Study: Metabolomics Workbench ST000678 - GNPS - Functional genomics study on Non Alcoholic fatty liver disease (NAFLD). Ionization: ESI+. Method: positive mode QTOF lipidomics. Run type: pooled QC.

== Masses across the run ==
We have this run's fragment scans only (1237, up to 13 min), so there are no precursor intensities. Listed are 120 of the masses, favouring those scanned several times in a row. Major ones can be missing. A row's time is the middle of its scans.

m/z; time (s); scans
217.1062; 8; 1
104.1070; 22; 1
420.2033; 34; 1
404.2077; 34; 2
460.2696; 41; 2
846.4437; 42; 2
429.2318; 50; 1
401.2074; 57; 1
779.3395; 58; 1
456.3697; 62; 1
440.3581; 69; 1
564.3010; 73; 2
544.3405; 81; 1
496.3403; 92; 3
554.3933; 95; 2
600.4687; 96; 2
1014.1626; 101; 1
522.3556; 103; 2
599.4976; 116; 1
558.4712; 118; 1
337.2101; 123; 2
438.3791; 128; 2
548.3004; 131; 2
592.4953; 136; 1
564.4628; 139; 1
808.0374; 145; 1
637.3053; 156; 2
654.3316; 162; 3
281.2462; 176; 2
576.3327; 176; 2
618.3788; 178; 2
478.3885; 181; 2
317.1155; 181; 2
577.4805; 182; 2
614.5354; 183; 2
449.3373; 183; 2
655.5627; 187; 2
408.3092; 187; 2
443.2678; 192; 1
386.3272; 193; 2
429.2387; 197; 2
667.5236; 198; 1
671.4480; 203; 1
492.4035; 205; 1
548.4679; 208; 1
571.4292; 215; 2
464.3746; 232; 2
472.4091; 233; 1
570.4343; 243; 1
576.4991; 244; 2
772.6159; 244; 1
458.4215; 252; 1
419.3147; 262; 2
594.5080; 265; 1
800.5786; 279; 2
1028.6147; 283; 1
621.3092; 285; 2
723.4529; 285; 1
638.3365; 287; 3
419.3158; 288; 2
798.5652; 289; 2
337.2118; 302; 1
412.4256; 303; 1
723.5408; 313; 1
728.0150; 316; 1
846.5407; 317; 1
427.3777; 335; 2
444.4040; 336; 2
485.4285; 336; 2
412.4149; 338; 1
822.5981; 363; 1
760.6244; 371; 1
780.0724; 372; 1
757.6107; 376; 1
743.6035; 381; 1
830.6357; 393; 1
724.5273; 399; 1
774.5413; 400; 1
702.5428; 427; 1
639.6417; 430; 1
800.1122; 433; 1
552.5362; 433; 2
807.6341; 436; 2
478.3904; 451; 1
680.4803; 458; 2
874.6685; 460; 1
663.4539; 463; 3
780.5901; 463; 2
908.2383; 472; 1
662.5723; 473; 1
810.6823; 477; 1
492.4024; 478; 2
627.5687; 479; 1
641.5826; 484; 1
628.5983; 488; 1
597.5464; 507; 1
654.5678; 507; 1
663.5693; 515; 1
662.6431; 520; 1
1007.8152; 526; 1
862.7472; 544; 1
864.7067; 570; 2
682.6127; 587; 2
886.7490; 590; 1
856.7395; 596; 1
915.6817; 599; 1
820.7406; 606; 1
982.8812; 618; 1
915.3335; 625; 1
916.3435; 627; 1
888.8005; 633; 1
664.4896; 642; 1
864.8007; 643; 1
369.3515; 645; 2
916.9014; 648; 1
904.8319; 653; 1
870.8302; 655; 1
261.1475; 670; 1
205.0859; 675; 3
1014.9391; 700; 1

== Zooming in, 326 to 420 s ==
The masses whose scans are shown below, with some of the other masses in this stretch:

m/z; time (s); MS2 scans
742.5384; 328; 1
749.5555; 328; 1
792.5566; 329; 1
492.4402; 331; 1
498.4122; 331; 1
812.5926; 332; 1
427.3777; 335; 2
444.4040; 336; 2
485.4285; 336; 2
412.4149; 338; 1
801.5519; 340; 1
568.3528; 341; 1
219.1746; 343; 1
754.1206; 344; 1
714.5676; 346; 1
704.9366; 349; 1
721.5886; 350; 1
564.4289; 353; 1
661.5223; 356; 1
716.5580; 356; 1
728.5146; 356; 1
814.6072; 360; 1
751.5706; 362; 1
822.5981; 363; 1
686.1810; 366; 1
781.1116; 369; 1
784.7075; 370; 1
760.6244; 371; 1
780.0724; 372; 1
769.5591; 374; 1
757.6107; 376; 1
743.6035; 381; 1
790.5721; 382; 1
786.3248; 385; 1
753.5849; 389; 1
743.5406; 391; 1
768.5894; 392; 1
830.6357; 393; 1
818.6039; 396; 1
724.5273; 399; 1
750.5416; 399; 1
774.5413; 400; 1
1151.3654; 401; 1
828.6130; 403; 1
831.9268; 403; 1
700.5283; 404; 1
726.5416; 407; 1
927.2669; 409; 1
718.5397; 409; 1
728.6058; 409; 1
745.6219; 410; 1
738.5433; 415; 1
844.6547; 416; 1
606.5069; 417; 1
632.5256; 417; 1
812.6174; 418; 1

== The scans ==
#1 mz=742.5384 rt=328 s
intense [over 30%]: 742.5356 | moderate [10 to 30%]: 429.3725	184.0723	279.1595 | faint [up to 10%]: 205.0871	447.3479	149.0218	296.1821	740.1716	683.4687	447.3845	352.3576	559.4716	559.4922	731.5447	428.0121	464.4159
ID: Ion formula probably C41H77NO8P+.
Fragment ions: m/z 184.0723 C5H15NO4P+; m/z 205.0871 C12H13O3+; m/z 279.1595 C16H23O4+; m/z 352.3576 C23H46NO+; m/z 429.3725 C29H49O2+; m/z 447.3479 C28H47O4+; m/z 447.3845 C29H51O3+; m/z 559.4716 C36H63O4+; m/z 683.4687 C38H68O8P+ (C3H9N lost); m/z 742.5356 precursor

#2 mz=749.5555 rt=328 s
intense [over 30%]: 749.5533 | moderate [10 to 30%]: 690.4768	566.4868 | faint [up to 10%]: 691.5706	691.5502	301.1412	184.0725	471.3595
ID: Composition C41H79N2NaO6P+; not identified further.

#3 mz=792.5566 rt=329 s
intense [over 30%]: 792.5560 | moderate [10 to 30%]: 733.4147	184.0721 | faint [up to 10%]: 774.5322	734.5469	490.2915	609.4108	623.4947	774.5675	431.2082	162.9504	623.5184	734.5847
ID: Level 4: C45H79NO8P+.
Fragment ions: m/z 184.0721 C5H15NO4P+; m/z 490.2915 C24H45NO7P+; m/z 623.5184 C38H72O4P+; m/z 734.5469 C43H77NO6P+ (C2H2O2 lost); m/z 792.5560 precursor

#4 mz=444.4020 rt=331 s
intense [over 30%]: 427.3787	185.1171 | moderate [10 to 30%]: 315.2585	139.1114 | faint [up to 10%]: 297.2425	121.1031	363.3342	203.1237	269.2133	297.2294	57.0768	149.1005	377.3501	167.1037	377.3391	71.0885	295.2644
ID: Ion formula probably C26H54NO4+. This ion alone may not settle the call. Estimated probability 0.68.
Fragment ions: m/z 139.1114 C9H15O+; m/z 185.1171 C10H17O3+; m/z 427.3787 C26H51O4+ (NH3 lost)

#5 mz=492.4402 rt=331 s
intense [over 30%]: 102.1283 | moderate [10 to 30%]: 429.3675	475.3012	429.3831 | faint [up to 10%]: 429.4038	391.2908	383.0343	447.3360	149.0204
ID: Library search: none. Tentative formulas, best first: C31H58NO3+ 0.12. Fragments with one fitting formula: 102.1283 C6H16N+.

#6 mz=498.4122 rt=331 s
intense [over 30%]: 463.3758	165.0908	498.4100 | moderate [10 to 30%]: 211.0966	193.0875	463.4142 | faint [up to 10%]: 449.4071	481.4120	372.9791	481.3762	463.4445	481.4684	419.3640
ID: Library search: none. Tentative formulas, best first: C29H56NO5+ 0.21. Mass differences fit H2O + NH3 to 463.3758.

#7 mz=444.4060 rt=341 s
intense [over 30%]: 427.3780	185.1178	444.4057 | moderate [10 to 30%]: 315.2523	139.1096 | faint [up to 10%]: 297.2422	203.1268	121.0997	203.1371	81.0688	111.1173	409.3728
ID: Likely formula C26H50O4 ([M+NH4]+, ion C26H54NO4+). Estimated probability 1.00. Class: Fatty Acyls.
Fragment ions: m/z 185.1178 C10H17O3+; m/z 203.1268 C10H19O4+; m/z 315.2523 C18H35O4+; m/z 427.3780 C26H51O4+ (NH3 lost); m/z 444.4057 precursor

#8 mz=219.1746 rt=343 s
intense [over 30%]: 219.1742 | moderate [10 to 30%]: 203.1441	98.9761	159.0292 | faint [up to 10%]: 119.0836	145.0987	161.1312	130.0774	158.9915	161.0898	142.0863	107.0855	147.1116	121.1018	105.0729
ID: Composition C15H23O+; not identified further. A better scan would help confirm this.

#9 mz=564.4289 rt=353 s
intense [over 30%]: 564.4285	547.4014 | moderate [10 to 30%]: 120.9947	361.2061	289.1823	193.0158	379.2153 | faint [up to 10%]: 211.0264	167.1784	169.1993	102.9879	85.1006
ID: [M+NH4]+ of C30H58O6S; a weak lead is Propanoic acid, 3,3'-sulfonylbis-, didodecyl ester, CCCCCCCCCCCCOC(=O)CCS(=O)(=O)CCC(=O)OCCCCCCCCCCCC or something close to it. Estimated probability 0.61.
Fragment ions: m/z 120.9947 C3H5O3S+; m/z 167.1784 C12H23+; m/z 289.1823 C15H29O3S+; m/z 379.2153 C18H35O6S+; m/z 547.4014 C30H59O6S+ (NH3 lost); m/z 564.4285 precursor

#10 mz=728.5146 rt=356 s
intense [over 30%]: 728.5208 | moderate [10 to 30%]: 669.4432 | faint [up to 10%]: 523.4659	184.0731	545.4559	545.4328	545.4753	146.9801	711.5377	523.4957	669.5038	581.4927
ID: Likely formula C38H76NO8P ([M+Na]+, ion C38H76NNaO8P+). Estimated probability 0.70. Class: Glycerophospholipids.
Fragment ions: m/z 669.4432 C35H67NaO8P+ (C3H9N lost); m/z 728.5208 precursor

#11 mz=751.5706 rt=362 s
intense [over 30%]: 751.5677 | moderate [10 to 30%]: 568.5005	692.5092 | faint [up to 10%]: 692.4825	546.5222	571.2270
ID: Likely formula C41H81N2O6P ([M+Na]+, ion C41H81N2NaO6P+). Estimated probability 0.77. Class: Sphingolipids. A better scan would help confirm this.

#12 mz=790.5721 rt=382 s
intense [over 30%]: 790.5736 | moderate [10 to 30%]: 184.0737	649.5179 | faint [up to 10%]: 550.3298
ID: Probably PC O-38:7, C46H80NO7P, as [M+H]+. Estimated probability 0.86.
Fragment ions: m/z 184.0737 C5H15NO4P+; m/z 550.3298 C30H49NO6P+; m/z 790.5736 precursor

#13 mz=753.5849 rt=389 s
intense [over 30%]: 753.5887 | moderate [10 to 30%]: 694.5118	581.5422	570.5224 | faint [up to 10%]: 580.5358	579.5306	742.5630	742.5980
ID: A weak lead: SM 36:1;O2, C41H83N2O6P, [M+Na]+. Estimated probability 0.57.
Fragment ions: m/z 694.5118 C38H74NNaO6P+ (C3H9N lost); m/z 753.5887 precursor

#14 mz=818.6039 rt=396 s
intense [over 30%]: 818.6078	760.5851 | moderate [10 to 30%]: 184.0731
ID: Ion formula probably C48H85NO7P+. A better scan would help confirm this.

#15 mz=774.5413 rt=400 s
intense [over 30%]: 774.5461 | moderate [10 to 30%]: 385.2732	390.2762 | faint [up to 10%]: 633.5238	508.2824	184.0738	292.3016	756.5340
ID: Composition C45H77NO7P+; not identified further. Estimated probability 1.00. Class: Glycerophospholipids.
Fragment ions: m/z 184.0738 C5H15NO4P+; m/z 390.2762 C20H41NO4P+; m/z 508.2824 C27H43NO6P+; m/z 633.5238 C43H69O3+; m/z 774.5461 precursor

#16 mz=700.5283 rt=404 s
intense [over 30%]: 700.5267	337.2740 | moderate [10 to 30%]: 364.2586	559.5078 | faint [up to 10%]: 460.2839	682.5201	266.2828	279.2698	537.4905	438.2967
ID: Composition C39H75NO7P+; not identified further. Estimated probability 1.00. Class: Glycerophospholipids.
Fragment ions: m/z 266.2828 C18H36N+; m/z 337.2740 C21H37O3+; m/z 364.2586 C22H36O4+•; m/z 460.2839 C23H43NO6P+; m/z 559.5078 C37H67O3+; m/z 682.5201 C39H73NO6P+ (H2O lost); m/z 700.5267 precursor

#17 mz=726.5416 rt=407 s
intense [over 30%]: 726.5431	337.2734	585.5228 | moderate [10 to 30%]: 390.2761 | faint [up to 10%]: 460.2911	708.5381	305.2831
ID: [M+H]+ of PE O-36:4, C41H76NO7P. Estimated probability 0.99.
Fragment ions: m/z 337.2734 C21H37O3+; m/z 390.2761 C20H41NO4P+; m/z 585.5228 C39H69O3+; m/z 726.5431 precursor

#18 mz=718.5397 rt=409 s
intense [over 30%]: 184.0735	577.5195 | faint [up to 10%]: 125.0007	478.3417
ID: Composition C39H77NO8P+; not identified further. Estimated probability 0.99. Class: Glycerophospholipids.
Fragment ions: m/z 184.0735 C5H15NO4P+; m/z 577.5195 C37H69O4+

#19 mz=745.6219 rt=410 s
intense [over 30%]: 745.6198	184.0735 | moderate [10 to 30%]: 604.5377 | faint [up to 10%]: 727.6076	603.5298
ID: SM 37:1;O2, C42H85N2O6P, [M+H]+; sphingomyelin by its class-specific fragments. Sum composition; the individual chains are not resolved.
Fragment ions: m/z 184.0735 C5H15NO4P+; m/z 727.6076 C42H84N2O5P+ (H2O lost); m/z 745.6198 precursor

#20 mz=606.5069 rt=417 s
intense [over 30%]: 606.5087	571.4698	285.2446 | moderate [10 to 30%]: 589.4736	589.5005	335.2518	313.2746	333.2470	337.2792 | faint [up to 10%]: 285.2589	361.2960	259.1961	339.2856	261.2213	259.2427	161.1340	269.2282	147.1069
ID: Composition C37H68NO5+; not identified further. Estimated probability 0.98. Class: Glycerolipids.
Fragment ions: m/z 259.2427 C19H31+; m/z 261.2213 C18H29O+; m/z 285.2446 C20H31N+•; m/z 285.2589 C21H33+; m/z 313.2746 C19H37O3+; m/z 333.2470 C24H31N+•; m/z 361.2960 C20H41O5+; m/z 571.4698 C37H63O4+ (H2O + NH3 lost); m/z 606.5087 precursor

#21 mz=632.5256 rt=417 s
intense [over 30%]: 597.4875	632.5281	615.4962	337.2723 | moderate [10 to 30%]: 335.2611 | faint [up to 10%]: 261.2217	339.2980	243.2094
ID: Composition C39H70NO5+; not identified further. Estimated probability 1.00. Class: Glycerolipids.
Fragment ions: m/z 261.2217 C18H29O+; m/z 335.2611 C24H33N+•; m/z 337.2723 C21H37O3+; m/z 597.4875 C39H65O4+ (H2O + NH3 lost); m/z 615.4962 C39H67O5+ (NH3 lost); m/z 632.5281 precursor

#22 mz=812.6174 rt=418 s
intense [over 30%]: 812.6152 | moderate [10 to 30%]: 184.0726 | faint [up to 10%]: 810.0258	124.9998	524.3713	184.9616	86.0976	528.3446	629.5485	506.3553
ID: Level 3: PC 38:3 | C46H86NO8P | [M+H]+. Only the total of carbons and double bonds is known.
Fragment ions: m/z 124.9998 C2H6O4P+; m/z 184.0726 C5H15NO4P+; m/z 524.3713 C26H55NO7P+; m/z 812.6152 precursor

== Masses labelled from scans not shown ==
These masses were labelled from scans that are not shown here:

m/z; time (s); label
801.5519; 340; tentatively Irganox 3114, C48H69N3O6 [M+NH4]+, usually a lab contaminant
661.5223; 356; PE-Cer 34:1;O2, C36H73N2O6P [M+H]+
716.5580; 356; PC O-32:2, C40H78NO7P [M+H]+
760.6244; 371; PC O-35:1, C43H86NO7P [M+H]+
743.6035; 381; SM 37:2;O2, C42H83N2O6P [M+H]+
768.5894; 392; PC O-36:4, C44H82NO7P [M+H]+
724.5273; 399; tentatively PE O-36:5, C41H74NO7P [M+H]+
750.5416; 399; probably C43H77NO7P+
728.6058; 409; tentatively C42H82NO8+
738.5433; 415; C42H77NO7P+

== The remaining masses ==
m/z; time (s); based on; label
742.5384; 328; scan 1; tentatively C41H77NO8P+
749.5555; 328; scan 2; probably C41H79N2NaO6P+
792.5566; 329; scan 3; C45H79NO8P+
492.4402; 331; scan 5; unknown
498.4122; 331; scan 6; unknown
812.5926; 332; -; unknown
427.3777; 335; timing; probably [M+H]+ of the molecule that gives 444.4040 (C26H50O4)
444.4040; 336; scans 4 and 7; probably C26H50O4 [M+NH4]+
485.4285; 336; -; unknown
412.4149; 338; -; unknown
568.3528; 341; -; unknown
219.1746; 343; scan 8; probably C15H23O+
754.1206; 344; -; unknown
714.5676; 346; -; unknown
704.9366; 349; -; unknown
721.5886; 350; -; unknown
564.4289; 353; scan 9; tentatively Propanoic acid, 3,3'-sulfonylbis-, didodecyl ester or an isomer, C30H58O6S [M+NH4]+, usually a lab contaminant
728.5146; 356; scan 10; probably C38H76NO8P [M+Na]+
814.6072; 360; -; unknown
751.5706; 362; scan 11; probably C41H81N2O6P [M+Na]+
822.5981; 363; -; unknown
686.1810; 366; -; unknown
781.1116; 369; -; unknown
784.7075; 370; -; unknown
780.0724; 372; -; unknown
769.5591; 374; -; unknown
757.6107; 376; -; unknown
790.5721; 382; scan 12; likely PC O-38:7, C46H80NO7P [M+H]+
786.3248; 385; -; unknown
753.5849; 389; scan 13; tentatively SM 36:1;O2, C41H83N2O6P [M+Na]+
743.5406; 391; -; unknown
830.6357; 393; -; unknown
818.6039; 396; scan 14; tentatively C48H85NO7P+
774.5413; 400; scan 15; C45H77NO7P+
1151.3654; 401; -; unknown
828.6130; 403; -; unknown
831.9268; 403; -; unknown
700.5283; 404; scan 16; C39H75NO7P+
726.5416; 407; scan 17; PE O-36:4, C41H76NO7P [M+H]+
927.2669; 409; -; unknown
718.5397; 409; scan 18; C39H77NO8P+
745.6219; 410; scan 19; SM 37:1;O2, C42H85N2O6P [M+H]+
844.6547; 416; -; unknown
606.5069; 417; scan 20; C37H68NO5+
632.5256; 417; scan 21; C39H70NO5+
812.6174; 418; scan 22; PC 38:3, C46H86NO8P [M+H]+

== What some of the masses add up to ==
- At 336 s, 2 masses probably come from one molecule, C26H50O4: 444.4040 [M+NH4]+ and 427.3777 [M+H]+.